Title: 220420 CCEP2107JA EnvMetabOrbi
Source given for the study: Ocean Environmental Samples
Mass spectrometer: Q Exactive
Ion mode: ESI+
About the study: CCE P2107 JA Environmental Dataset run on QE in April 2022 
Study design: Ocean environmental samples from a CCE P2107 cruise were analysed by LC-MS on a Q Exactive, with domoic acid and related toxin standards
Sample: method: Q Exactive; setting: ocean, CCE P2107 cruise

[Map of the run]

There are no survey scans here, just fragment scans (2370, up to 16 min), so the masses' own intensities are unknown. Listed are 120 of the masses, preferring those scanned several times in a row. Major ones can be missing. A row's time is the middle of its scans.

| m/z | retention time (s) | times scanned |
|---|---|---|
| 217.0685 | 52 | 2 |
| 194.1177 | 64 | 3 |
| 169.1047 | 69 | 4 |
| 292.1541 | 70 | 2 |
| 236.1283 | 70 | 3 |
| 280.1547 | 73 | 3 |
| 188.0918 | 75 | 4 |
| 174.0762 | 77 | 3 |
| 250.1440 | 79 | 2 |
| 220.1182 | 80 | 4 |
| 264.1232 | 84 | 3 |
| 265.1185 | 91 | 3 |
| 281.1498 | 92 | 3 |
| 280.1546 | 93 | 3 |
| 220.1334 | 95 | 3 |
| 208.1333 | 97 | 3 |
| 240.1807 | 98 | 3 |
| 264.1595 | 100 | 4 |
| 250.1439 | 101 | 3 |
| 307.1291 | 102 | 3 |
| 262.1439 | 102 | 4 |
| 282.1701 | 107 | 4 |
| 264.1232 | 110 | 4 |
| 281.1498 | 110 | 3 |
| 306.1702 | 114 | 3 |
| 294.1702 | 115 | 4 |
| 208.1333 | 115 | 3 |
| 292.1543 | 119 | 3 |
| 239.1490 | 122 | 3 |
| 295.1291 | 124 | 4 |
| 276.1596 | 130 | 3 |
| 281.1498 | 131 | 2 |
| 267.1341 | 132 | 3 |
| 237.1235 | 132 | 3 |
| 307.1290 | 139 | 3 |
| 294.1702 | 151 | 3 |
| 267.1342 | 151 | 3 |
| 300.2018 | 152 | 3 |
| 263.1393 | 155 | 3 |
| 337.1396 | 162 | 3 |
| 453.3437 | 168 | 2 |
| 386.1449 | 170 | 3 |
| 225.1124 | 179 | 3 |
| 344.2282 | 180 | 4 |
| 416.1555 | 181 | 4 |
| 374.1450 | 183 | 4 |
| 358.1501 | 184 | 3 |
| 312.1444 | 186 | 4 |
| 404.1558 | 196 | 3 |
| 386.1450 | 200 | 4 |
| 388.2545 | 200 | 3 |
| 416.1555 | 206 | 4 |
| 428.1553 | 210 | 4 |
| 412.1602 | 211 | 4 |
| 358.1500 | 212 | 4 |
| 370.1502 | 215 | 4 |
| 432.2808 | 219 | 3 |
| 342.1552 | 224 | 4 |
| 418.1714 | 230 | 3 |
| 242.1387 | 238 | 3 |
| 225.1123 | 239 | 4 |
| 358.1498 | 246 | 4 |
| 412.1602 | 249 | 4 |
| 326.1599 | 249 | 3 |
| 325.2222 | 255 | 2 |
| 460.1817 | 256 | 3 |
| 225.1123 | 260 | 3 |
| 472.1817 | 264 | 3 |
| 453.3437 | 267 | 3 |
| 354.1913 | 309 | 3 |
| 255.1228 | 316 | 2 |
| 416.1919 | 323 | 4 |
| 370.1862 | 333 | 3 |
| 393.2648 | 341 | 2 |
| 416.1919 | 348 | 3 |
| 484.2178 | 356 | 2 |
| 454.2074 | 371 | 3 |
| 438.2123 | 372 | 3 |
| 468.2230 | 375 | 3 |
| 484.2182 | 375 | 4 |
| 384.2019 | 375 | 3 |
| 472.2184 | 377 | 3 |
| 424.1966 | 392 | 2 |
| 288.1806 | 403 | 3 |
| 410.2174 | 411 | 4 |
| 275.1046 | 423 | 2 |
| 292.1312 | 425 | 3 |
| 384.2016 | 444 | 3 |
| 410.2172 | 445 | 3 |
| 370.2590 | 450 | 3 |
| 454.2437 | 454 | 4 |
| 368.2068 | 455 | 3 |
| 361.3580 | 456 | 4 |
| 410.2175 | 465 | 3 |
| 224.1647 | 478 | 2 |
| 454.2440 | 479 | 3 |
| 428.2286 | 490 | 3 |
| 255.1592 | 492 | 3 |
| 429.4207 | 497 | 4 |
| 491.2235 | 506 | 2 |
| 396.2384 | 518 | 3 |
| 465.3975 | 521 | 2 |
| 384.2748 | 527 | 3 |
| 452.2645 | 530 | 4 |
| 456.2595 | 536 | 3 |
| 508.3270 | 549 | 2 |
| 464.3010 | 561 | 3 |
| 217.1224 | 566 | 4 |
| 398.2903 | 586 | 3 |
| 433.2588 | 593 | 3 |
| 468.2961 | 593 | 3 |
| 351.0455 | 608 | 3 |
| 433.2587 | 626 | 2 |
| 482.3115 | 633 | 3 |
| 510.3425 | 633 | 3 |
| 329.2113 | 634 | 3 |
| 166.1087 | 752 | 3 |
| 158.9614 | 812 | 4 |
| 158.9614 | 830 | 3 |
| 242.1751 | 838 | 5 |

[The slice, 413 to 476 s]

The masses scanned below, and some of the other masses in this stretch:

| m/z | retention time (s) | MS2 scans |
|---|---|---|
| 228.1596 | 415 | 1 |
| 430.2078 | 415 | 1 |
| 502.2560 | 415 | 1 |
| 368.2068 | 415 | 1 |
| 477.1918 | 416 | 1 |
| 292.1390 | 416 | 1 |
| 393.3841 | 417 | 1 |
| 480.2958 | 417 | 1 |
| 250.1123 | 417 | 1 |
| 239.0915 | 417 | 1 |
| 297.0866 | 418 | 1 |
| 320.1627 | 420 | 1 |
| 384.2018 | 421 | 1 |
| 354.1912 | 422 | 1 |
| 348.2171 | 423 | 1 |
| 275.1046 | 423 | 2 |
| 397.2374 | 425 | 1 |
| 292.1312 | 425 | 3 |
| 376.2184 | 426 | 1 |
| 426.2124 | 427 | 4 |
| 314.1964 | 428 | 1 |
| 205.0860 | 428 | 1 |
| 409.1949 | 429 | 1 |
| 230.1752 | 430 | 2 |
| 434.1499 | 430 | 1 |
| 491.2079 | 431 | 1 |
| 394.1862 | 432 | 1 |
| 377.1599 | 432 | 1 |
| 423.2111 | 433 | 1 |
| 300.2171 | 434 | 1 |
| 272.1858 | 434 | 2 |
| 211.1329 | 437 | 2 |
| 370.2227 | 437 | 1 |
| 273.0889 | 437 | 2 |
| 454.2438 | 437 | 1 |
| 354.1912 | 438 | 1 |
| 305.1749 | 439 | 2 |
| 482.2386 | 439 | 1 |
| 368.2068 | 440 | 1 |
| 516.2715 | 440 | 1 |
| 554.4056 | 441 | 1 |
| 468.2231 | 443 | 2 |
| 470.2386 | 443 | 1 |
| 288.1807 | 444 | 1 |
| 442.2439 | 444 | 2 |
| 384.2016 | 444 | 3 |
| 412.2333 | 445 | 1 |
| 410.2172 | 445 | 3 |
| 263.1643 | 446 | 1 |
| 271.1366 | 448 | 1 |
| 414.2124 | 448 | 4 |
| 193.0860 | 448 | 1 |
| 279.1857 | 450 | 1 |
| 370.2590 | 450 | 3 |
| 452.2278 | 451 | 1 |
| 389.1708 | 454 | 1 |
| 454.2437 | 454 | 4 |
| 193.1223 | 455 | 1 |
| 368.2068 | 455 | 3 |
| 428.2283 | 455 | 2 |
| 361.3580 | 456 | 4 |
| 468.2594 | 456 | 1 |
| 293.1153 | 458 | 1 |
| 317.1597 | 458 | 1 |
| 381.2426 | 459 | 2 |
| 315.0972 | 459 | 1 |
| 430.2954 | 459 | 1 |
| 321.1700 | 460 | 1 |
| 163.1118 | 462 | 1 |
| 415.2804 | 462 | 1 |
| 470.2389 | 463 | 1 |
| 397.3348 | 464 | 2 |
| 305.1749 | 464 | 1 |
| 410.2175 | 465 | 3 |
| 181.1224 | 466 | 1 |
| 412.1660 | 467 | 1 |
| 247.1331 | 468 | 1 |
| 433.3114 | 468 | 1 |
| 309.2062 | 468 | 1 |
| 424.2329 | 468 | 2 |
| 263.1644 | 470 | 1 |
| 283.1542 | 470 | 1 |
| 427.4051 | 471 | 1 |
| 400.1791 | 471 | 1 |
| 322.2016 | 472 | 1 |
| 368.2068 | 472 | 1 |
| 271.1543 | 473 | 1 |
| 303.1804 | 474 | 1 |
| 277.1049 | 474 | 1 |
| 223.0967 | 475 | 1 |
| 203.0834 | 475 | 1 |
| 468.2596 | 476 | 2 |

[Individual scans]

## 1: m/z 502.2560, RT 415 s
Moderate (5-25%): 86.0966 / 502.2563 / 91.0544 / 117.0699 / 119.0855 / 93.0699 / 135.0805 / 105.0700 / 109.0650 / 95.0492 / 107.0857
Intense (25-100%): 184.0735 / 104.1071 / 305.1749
Probably PC 16:4, C24H40NO8P, as [M+H]+. Estimated probability 0.76.
Peak formulas, by exact mass:
86.0966 C5H12N+
91.0544 C7H7+
93.0699 C7H9+
95.0492 C6H7O+
104.1071 C5H14NO+
105.0700 C8H9+
107.0857 C8H11+
109.0650 C7H9O+
117.0699 C9H9+
119.0855 C9H11+
135.0805 C9H11O+
184.0735 C5H15NO4P+
305.1749 C18H25O4+
502.2563 C24H41NO8P+ (precursor)

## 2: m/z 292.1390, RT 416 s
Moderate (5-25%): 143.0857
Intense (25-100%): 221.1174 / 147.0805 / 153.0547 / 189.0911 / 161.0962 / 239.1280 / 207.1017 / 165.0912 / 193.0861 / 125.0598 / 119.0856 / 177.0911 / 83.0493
C12H22NO7+; most likely C12H18O7 as [M+NH4]+. No structure assigned. This scan alone may not settle the call. Estimated probability 0.92.
Peak formulas, by exact mass:
83.0493 C5H7O+
119.0856 C9H11+
125.0598 C7H9O2+
143.0857 C11H11+
147.0805 C10H11O+
153.0547 C8H9O3+
161.0962 C11H13O+
165.0912 C10H13O2+
177.0911 C11H13O2+
193.0861 C11H13O3+

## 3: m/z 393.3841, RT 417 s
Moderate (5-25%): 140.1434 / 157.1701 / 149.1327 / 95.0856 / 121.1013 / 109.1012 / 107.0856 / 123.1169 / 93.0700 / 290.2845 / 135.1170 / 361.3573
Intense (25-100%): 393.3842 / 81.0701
C25H49N2O+; most likely C25H48N2O as [M+H]+. No structure assigned. Estimated probability 0.82. Likely class: Prenol lipids.
Peak formulas, by exact mass:
81.0701 C6H9+
93.0700 C7H9+
95.0856 C7H11+
107.0856 C8H11+
109.1012 C8H13+
121.1013 C9H13+
123.1169 C9H15+
135.1170 C10H15+
140.1434 C9H18N+
149.1327 C11H17+
157.1701 C9H21N2+
290.2845 C20H36N+
361.3573 C24H45N2+
393.3842 C25H49N2O+ (precursor)

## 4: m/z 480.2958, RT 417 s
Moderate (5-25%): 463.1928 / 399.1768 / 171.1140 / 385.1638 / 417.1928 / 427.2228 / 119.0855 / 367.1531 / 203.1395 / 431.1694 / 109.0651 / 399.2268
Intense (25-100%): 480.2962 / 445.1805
Best ion formula, uncertain: C26H42NO7+.

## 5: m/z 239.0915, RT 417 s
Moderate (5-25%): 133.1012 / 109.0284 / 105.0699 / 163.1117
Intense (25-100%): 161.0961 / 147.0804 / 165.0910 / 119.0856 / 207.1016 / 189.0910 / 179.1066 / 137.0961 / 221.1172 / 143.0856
Elutes with scan 2, and together they fit one molecule, C12H18O7, as [M+NH4]+ there and [M+H-2H2O]+ here. The ion is then C12H15O5+.
Peak formulas, by exact mass:
105.0699 C8H9+
109.0284 C6H5O2+
119.0856 C9H11+
133.1012 C10H13+
137.0961 C9H13O+
143.0856 C11H11+
147.0804 C10H11O+
161.0961 C11H13O+
165.0910 C10H13O2+

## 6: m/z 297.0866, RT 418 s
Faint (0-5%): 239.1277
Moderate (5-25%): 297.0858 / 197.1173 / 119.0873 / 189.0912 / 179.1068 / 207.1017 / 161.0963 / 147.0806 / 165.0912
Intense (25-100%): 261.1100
Precursor loses HCl to 261.1100. Small ions: 165.0912 C10H13O2+. No formula scored well. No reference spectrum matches.

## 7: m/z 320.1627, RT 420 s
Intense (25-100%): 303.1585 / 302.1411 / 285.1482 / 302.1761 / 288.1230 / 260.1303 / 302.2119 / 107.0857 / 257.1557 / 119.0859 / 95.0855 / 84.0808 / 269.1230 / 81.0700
Small ions: 119.0859 C9H11+, 107.0857 C8H11+, 95.0855 C7H11+, 84.0808 C5H10N+, 81.0700 C6H9+. No formula scored well. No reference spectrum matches.

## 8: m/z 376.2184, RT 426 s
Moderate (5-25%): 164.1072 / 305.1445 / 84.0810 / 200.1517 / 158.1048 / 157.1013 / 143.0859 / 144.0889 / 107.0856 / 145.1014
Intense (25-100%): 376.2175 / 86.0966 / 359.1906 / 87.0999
Small ions: 164.1072 C10H14NO+, 157.1013 C12H13+, 145.1014 C11H13+, 143.0859 C11H11+, 107.0856 C8H11+, 86.0966 C5H12N+, 84.0810 C5H10N+. No formula scored well. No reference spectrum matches.

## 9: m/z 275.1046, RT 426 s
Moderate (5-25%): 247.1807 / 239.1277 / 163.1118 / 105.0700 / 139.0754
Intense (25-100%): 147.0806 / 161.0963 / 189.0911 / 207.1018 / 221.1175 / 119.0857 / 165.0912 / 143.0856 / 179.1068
Best ion formula, uncertain: C13H20ClO4+. Estimated probability 0.53.
Peak formulas, by exact mass:
105.0700 C8H9+
119.0857 C9H11+
139.0754 C8H11O2+
143.0856 C11H11+
147.0806 C10H11O+
161.0963 C11H13O+
163.1118 C11H15O+
165.0912 C10H13O2+
179.1068 C11H15O2+
189.0911 C12H13O2+
207.1018 C12H15O3+
221.1175 C13H17O3+
239.1277 C13H19O4+

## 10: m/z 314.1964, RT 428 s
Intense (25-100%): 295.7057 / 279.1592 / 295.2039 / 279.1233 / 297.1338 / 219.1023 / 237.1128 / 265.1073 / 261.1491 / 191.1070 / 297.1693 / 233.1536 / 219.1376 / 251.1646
The ion is C16H28NO5+. Another ion of the same compound would help confirm this. Estimated probability 0.93.
Peak formulas, by exact mass:
219.1023 C13H15O3+
219.1376 C14H19O2+
233.1536 C15H21O2+
237.1128 C13H17O4+
251.1646 C15H23O3+
261.1491 C16H21O3+
279.1592 C16H23O4+
297.1693 C16H25O5+

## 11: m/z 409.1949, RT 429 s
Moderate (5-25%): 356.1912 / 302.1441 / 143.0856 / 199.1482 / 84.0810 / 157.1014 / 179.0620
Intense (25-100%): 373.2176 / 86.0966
Precursor loses HCl to 373.2176. Small ions: 157.1014 C12H13+, 143.0856 C11H11+, 86.0966 C5H12N+, 84.0810 C5H10N+. No formula scored well. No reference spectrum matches.

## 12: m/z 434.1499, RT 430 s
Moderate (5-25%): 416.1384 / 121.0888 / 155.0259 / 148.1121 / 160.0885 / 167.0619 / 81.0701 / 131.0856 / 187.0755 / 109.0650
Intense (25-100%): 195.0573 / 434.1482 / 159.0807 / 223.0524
Precursor loses H2O to 416.1384. Formula candidates: C18H30NO7P2+, score 0.52. Top candidate: [M+H]+ of C18H29NO7P2. If C18H30NO7P2+: assigned ions: 416.1384 C18H28NO6P2+, 223.0524 C11H12O3P+, 187.0755 C12H11O2+, 159.0807 C11H11O+, 148.1121 C10H14N+, 131.0856 C10H11+, 109.0650 C7H9O+, 81.0701 C6H9+. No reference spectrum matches.

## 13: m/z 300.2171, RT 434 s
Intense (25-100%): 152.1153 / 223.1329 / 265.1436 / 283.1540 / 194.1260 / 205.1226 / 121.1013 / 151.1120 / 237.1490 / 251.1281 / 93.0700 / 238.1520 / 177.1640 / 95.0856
Small ions: 151.1120 C10H15O+, 121.1013 C9H13+, 95.0856 C7H11+, 93.0700 C7H9+. No formula scored well. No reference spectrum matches.

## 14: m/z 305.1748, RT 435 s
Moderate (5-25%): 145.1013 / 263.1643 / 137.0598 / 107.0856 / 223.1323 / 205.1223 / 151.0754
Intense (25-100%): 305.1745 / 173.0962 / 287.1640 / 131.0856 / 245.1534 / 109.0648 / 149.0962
The ion is C18H25O4+. Estimated probability 1.00.
Peak formulas, by exact mass:
107.0856 C8H11+
109.0648 C7H9O+
131.0856 C10H11+
137.0598 C8H9O2+
145.1013 C11H13+
149.0962 C10H13O+
151.0754 C9H11O2+
173.0962 C12H13O+
205.1223 C13H17O2+
223.1323 C13H19O3+
245.1534 C16H21O2+
263.1643 C16H23O3+
287.1640 C18H23O3+
305.1745 C18H25O4+ (precursor)

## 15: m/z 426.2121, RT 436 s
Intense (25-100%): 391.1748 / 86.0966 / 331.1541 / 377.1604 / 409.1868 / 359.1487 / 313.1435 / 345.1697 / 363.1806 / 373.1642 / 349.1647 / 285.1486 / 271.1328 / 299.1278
The ion is C21H32NO8+. Estimated probability 1.00.
Peak formulas, by exact mass:
285.1486 C18H21O3+
299.1278 C18H19O4+
313.1435 C19H21O4+
331.1541 C19H23O5+
345.1697 C20H25O5+
349.1647 C19H25O6+
359.1487 C20H23O6+
363.1806 C20H27O6+
373.1642 C21H25O6+
377.1604 C20H25O7+
391.1748 C21H27O7+
409.1868 C21H29O8+

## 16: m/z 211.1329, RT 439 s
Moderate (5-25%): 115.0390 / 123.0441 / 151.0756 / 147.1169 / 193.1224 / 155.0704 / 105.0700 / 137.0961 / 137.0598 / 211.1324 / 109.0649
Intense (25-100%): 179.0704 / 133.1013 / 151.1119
The ion is C12H19O3+. Estimated probability 1.00.
Peak formulas, by exact mass:
105.0700 C8H9+
109.0649 C7H9O+
115.0390 C5H7O3+
123.0441 C7H7O2+
133.1013 C10H13+
137.0598 C8H9O2+
137.0961 C9H13O+
147.1169 C11H15+
151.0756 C9H11O2+
151.1119 C10H15O+
155.0704 C8H11O3+
193.1224 C12H17O2+
211.1324 C12H19O3+ (precursor)

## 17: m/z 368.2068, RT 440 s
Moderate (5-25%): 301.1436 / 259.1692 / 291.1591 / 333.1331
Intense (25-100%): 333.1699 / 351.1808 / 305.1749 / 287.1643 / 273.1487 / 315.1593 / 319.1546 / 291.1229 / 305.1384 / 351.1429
C19H30NO6+; most likely C19H26O6 as [M+NH4]+. No structure assigned. Estimated probability 0.97.
Peak formulas, by exact mass:
259.1692 C17H23O2+
273.1487 C17H21O3+
287.1643 C18H23O3+
291.1229 C16H19O5+
291.1591 C17H23O4+
301.1436 C18H21O4+
305.1384 C17H21O5+
305.1749 C18H25O4+
315.1593 C19H23O4+
319.1546 C18H23O5+
333.1699 C19H25O5+
351.1808 C19H27O6+

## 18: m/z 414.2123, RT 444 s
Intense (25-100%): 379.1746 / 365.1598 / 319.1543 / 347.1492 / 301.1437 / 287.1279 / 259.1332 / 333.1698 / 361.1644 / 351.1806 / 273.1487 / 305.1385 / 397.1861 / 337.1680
C20H32NO8+; most likely C20H28O8 as [M+NH4]+. No structure assigned. Estimated probability 0.99.
Peak formulas, by exact mass:
273.1487 C17H21O3+
287.1279 C17H19O4+
301.1437 C18H21O4+
305.1385 C17H21O5+
319.1543 C18H23O5+
333.1698 C19H25O5+
347.1492 C19H23O6+
351.1806 C19H27O6+
361.1644 C20H25O6+
365.1598 C19H25O7+
379.1746 C20H27O7+
397.1861 C20H29O8+

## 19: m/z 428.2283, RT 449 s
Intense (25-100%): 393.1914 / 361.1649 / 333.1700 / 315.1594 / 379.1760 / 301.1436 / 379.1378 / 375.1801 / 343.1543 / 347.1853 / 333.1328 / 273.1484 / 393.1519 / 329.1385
C21H34NO8+; most likely C21H30O8 as [M+NH4]+. No structure assigned. Estimated probability 0.93.
Peak formulas, by exact mass:
301.1436 C18H21O4+
315.1594 C19H23O4+
329.1385 C19H21O5+
333.1328 C18H21O6+
333.1700 C19H25O5+
343.1543 C20H23O5+
347.1853 C20H27O5+
361.1649 C20H25O6+
375.1801 C21H27O6+
379.1760 C20H27O7+
393.1914 C21H29O7+

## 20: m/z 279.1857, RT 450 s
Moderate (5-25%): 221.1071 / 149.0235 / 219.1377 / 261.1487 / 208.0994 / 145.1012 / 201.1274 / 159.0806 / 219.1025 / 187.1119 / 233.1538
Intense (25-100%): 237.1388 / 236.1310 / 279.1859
C19H23N2+; most likely C19H22N2 as [M+H]+. No structure assigned. Estimated probability 0.84.
Peak formulas, by exact mass:
145.1012 C11H13+
221.1071 C15H13N2+
236.1310 C16H16N2+•
237.1388 C16H17N2+
279.1859 C19H23N2+ (precursor)
Chance of each structure for C19H22N2 [M+H]+:
10% CCN(c1ccc(-c2cc3ccccc3[nH]2)cc1)C(C)C (in silico)
90% none of these

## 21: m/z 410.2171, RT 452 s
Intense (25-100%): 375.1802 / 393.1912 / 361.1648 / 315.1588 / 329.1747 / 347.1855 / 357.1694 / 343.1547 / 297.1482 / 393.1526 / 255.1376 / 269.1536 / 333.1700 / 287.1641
C21H32NO7+; most likely C21H28O7 as [M+NH4]+. No structure assigned. Estimated probability 0.96.
Peak formulas, by exact mass:
269.1536 C18H21O2+
287.1641 C18H23O3+
297.1482 C19H21O3+
315.1588 C19H23O4+
329.1747 C20H25O4+
333.1700 C19H25O5+
343.1547 C20H23O5+
347.1855 C20H27O5+
357.1694 C21H25O5+
361.1648 C20H25O6+
375.1802 C21H27O6+
393.1912 C21H29O7+

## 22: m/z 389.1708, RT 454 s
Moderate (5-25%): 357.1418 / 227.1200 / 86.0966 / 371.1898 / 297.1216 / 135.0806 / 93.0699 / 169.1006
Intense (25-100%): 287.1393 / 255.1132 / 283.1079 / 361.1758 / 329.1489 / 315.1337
C20H25N2O6+; most likely C20H24N2O6 as [M+H]+. No structure assigned. Estimated probability 0.89.
Peak formulas, by exact mass:
86.0966 C5H12N+
93.0699 C7H9+
135.0806 C9H11O+
169.1006 C13H13+
255.1132 C15H15N2O2+
283.1079 C16H15N2O3+
287.1393 C16H19N2O3+
315.1337 C17H19N2O4+
329.1489 C18H21N2O4+
361.1758 C19H25N2O5+

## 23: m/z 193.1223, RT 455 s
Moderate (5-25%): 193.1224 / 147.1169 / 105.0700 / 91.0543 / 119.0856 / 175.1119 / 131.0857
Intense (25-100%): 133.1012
The ion is C12H17O2+. Estimated probability 1.00.
Peak formulas, by exact mass:
91.0543 C7H7+
105.0700 C8H9+
119.0856 C9H11+
131.0857 C10H11+
133.1012 C10H13+
147.1169 C11H15+
175.1119 C12H15O+
193.1224 C12H17O2+ (precursor)

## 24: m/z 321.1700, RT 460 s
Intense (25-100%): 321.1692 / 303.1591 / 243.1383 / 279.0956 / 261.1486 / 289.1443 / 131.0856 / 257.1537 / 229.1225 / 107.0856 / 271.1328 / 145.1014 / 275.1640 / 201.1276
C18H25O5+; most likely C18H24O5 as [M+H]+. No structure assigned. Estimated probability 0.86.
Peak formulas, by exact mass:
107.0856 C8H11+
131.0856 C10H11+
145.1014 C11H13+
201.1276 C14H17O+
229.1225 C15H17O2+
243.1383 C16H19O2+
257.1537 C17H21O2+
261.1486 C16H21O3+
271.1328 C17H19O3+
275.1640 C17H23O3+
289.1443 C17H21O4+
303.1591 C18H23O4+
321.1692 C18H25O5+ (precursor)

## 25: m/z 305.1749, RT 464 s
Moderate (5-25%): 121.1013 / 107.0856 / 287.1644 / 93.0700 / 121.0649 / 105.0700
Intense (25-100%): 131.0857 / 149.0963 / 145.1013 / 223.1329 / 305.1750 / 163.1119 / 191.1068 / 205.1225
The ion is C18H25O4+. Estimated probability 1.00.
Peak formulas, by exact mass:
93.0700 C7H9+
105.0700 C8H9+
107.0856 C8H11+
121.0649 C8H9O+
121.1013 C9H13+
131.0857 C10H11+
145.1013 C11H13+
149.0963 C10H13O+
163.1119 C11H15O+
191.1068 C12H15O2+
205.1225 C13H17O2+
223.1329 C13H19O3+
287.1644 C18H23O3+
305.1750 C18H25O4+ (precursor)

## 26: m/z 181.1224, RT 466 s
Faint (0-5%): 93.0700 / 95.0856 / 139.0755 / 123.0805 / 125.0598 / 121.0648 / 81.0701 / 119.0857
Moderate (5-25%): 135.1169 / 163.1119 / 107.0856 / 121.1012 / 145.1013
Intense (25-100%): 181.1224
Dihydroactinidiolide, C11H16O2, [M+H]+, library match (level 2). SMILES CC1(C)CCCC2(C)OC(=O)C=C12. Belongs to Organoheterocyclic compounds > Benzofurans.
Peak formulas, by exact mass:
81.0701 C6H9+
93.0700 C7H9+
95.0856 C7H11+
107.0856 C8H11+
119.0857 C9H11+
121.0648 C8H9O+
121.1012 C9H13+
123.0805 C8H11O+
125.0598 C7H9O2+
135.1169 C10H15+
139.0755 C8H11O2+
145.1013 C11H13+
163.1119 C11H15O+
181.1224 C11H17O2+ (precursor)

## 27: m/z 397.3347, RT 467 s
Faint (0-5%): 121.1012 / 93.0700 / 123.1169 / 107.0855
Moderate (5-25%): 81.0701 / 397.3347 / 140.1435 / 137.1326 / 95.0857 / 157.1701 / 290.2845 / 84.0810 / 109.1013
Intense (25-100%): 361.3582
Precursor loses HCl to 361.3582. Small ions: 157.1701 C9H21N2+, 140.1435 C9H18N+, 137.1326 C10H17+, 109.1013 C8H13+, 95.0857 C7H11+, 84.0810 C5H10N+, 81.0701 C6H9+. No formula scored well. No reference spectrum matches.

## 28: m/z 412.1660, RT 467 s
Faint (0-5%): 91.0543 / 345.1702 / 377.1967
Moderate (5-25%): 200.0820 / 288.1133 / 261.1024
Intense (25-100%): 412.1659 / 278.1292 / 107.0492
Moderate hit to Coelenteramide, OC(Cc1ccc(O)cc1)=Nc1ncc(-c2ccc(O)cc2)nc1Cc1ccccc1; C25H21N3O3 as [M+H]+. The formula is firmer than the structure.
Peak formulas, by exact mass:
91.0543 C7H7+
107.0492 C7H7O+
200.0820 C11H10N3O+
261.1024 C17H13N2O+
278.1292 C17H16N3O+
288.1133 C18H14N3O+
412.1659 C25H22N3O3+ (precursor)

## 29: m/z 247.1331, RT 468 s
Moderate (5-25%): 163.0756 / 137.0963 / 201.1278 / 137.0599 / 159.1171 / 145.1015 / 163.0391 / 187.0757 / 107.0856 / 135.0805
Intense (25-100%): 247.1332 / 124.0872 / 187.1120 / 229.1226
The ion is C15H19O3+. Estimated probability 1.00.
Peak formulas, by exact mass:
107.0856 C8H11+
135.0805 C9H11O+
137.0599 C8H9O2+
137.0963 C9H13O+
145.1015 C11H13+
159.1171 C12H15+
163.0391 C9H7O3+
163.0756 C10H11O2+
187.0757 C12H11O2+
187.1120 C13H15O+
201.1278 C14H17O+
229.1226 C15H17O2+
247.1332 C15H19O3+ (precursor)

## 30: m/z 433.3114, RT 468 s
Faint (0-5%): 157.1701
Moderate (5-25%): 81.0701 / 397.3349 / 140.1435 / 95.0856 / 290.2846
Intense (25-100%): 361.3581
Precursor loses HCl to 397.3349. Small ions: 140.1435 C9H18N+, 95.0856 C7H11+, 81.0701 C6H9+. No formula scored well. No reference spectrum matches.

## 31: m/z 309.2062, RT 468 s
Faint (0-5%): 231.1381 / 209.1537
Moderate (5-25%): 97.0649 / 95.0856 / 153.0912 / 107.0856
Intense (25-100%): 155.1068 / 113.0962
The ion is C18H29O4+. Estimated probability 1.00.
Peak formulas, by exact mass:
95.0856 C7H11+
97.0649 C6H9O+
107.0856 C8H11+
113.0962 C7H13O+
153.0912 C9H13O2+
155.1068 C9H15O2+
209.1537 C13H21O2+
231.1381 C15H19O2+

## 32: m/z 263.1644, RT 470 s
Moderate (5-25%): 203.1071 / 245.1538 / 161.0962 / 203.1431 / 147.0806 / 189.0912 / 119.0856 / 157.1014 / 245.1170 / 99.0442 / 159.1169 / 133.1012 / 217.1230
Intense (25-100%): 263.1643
The ion is C16H23O3+. Estimated probability 1.00.
Peak formulas, by exact mass:
99.0442 C5H7O2+
119.0856 C9H11+
133.1012 C10H13+
147.0806 C10H11O+
157.1014 C12H13+
159.1169 C12H15+
161.0962 C11H13O+
189.0912 C12H13O2+
203.1071 C13H15O2+
203.1431 C14H19O+
217.1230 C14H17O2+
245.1538 C16H21O2+
263.1643 C16H23O3+ (precursor)

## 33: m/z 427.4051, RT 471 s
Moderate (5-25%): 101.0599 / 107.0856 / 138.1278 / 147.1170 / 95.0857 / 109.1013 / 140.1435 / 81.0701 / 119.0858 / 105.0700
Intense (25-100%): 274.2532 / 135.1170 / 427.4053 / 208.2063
C29H51N2+; most likely C29H50N2 as [M+H]+. No structure assigned. Estimated probability 0.77.
Peak formulas, by exact mass:
81.0701 C6H9+
95.0857 C7H11+
105.0700 C8H9+
107.0856 C8H11+
109.1013 C8H13+
119.0858 C9H11+
135.1170 C10H15+
138.1278 C9H16N+
140.1435 C9H18N+
147.1170 C11H15+
208.2063 C14H26N+
274.2532 C19H32N+
427.4053 C29H51N2+ (precursor)

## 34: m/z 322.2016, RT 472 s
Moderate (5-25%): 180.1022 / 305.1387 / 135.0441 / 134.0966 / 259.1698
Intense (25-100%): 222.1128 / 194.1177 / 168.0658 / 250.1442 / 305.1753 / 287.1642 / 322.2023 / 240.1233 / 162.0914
The ion is C18H28NO4+. Estimated probability 0.99.
Peak formulas, by exact mass:
135.0441 C8H7O2+
162.0914 C10H12NO+
168.0658 C8H10NO3+
180.1022 C10H14NO2+
194.1177 C11H16NO2+
222.1128 C12H16NO3+
240.1233 C12H18NO4+
250.1442 C14H20NO3+
259.1698 C17H23O2+
287.1642 C18H23O3+
305.1753 C18H25O4+
322.2023 C18H28NO4+ (precursor)

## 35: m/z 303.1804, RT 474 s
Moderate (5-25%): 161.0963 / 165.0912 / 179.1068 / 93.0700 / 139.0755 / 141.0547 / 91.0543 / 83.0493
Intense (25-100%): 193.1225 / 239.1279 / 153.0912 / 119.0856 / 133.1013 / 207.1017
C15H27O6+; most likely C15H26O6 as [M+H]+. No structure assigned. Estimated probability 0.86.
Peak formulas, by exact mass:
83.0493 C5H7O+
91.0543 C7H7+
93.0700 C7H9+
119.0856 C9H11+
133.1013 C10H13+
139.0755 C8H11O2+
141.0547 C7H9O3+
153.0912 C9H13O2+
161.0963 C11H13O+
165.0912 C10H13O2+
193.1225 C12H17O2+
207.1017 C12H15O3+
239.1279 C13H19O4+

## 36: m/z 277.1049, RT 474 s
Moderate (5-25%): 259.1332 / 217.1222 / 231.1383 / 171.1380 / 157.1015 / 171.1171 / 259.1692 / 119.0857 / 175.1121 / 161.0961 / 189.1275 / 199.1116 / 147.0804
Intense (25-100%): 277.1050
Best ion formula, uncertain: C13H18NaO5+. Estimated probability 0.75.
Peak formulas, by exact mass:
119.0857 C9H11+
147.0804 C10H11O+
157.1015 C12H13+
161.0961 C11H13O+
175.1121 C12H15O+
277.1050 C13H18NaO5+ (precursor)

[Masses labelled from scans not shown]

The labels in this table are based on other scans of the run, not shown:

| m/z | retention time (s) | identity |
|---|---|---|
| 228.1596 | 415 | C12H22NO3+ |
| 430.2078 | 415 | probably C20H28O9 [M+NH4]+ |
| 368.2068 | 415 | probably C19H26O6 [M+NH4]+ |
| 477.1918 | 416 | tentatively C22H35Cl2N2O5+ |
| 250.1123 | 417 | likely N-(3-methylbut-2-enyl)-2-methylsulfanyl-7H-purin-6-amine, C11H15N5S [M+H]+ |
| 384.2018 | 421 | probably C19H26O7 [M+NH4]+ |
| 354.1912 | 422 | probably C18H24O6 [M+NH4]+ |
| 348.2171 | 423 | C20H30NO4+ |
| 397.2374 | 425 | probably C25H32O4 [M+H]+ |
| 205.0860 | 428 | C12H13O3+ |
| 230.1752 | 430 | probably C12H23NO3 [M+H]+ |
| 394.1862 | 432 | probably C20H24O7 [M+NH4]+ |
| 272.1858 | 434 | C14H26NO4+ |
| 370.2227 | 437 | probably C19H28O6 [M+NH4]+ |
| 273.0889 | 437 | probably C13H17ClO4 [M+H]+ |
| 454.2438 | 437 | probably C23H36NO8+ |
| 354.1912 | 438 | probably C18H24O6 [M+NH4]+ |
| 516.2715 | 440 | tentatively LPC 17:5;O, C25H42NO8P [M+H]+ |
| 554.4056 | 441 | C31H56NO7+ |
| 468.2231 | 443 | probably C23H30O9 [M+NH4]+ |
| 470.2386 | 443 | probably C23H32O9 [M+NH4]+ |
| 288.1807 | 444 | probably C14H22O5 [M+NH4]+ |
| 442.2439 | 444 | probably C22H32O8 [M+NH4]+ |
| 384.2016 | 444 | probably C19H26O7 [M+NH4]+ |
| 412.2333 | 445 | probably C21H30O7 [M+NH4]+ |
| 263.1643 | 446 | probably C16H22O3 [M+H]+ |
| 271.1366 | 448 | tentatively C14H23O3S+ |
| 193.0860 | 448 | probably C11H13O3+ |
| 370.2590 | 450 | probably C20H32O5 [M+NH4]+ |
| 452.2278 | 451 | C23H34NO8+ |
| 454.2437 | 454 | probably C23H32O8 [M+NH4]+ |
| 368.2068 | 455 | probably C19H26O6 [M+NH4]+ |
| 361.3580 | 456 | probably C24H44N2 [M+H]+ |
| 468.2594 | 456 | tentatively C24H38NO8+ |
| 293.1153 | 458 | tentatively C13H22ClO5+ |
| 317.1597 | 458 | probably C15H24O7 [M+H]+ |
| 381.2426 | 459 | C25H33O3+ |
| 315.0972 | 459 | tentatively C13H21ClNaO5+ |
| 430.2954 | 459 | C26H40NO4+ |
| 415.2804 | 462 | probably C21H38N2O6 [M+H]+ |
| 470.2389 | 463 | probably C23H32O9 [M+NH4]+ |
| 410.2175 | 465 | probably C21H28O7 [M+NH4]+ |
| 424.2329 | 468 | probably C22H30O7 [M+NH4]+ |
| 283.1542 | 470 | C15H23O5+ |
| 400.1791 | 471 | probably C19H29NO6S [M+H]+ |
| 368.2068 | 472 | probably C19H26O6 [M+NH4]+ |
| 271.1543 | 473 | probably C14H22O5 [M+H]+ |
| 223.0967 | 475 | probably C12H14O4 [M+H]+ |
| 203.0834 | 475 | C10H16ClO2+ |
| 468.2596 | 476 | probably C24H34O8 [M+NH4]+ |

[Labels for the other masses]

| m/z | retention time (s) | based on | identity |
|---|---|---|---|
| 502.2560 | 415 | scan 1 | likely PC 16:4, C24H40NO8P [M+H]+ |
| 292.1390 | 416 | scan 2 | probably C12H18O7 [M+NH4]+ |
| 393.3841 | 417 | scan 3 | probably C25H48N2O [M+H]+ |
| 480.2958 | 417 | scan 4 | tentatively C26H42NO7+ |
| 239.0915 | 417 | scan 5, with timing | probably [M+H-2H2O]+ of the molecule that gives 292.1390 (C12H18O7) |
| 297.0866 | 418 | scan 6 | unassigned |
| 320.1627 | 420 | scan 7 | unassigned |
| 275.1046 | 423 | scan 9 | tentatively C13H20ClO4+ |
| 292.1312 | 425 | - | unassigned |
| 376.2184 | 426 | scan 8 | unassigned |
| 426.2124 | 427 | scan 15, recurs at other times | C21H32NO8+ (perhaps background, or a peak's tail) |
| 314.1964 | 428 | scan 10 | probably C16H28NO5+ |
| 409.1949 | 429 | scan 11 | unassigned |
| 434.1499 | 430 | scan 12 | unassigned |
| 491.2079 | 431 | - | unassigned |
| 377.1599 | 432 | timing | probably [M+H]+ of the molecule that gives 394.1862 (C20H24O7) |
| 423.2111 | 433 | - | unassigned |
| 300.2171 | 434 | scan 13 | unassigned |
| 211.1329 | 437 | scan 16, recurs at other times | C12H19O3+ (perhaps background, or a peak's tail) |
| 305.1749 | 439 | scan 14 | C18H25O4+ |
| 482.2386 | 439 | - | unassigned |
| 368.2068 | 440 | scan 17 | probably C19H26O6 [M+NH4]+ |
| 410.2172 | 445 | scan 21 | probably C21H28O7 [M+NH4]+ |
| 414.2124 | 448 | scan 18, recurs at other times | probably C20H28O8 [M+NH4]+ (perhaps background, or a peak's tail) |
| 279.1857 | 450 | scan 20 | probably C19H22N2 [M+H]+ |
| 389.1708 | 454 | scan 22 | probably C20H24N2O6 [M+H]+ |
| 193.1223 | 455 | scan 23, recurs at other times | C12H17O2+ (perhaps background, or a peak's tail) |
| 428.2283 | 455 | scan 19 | probably C21H30O8 [M+NH4]+ |
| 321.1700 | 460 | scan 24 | probably C18H24O5 [M+H]+ |
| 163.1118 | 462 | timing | probably [M+H-H2O]+ of the molecule that gives 181.1224 (putatively Dihydroactinidiolide) |
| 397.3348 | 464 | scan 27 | unassigned |
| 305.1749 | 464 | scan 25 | C18H25O4+ |
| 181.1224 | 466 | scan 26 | putatively Dihydroactinidiolide, C11H16O2 [M+H]+ |
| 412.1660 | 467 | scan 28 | tentatively Coelenteramide or an isomer, C25H21N3O3 [M+H]+ |
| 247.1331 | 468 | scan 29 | C15H19O3+ |
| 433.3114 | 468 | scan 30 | unassigned |
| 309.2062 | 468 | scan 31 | C18H29O4+ |
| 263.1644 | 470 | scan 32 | C16H23O3+ |
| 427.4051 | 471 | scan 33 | probably C29H50N2 [M+H]+ |
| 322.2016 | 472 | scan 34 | C18H28NO4+ |
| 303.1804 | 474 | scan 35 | probably C15H26O6 [M+H]+ |
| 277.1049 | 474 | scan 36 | tentatively C13H18NaO5+ |

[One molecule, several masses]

- At 416 s, 2 masses probably come from one molecule, C12H18O7: 292.1390 [M+NH4]+ and 239.0915 [M+H-2H2O]+.
- At 432 s, 2 masses probably come from one molecule, C20H24O7: 394.1862 [M+NH4]+ and 377.1599 [M+H]+.
- At 466 s, 2 masses probably come from one molecule, putatively Dihydroactinidiolide (C11H16O2): 181.1224 [M+H]+ and 163.1118 [M+H-H2O]+.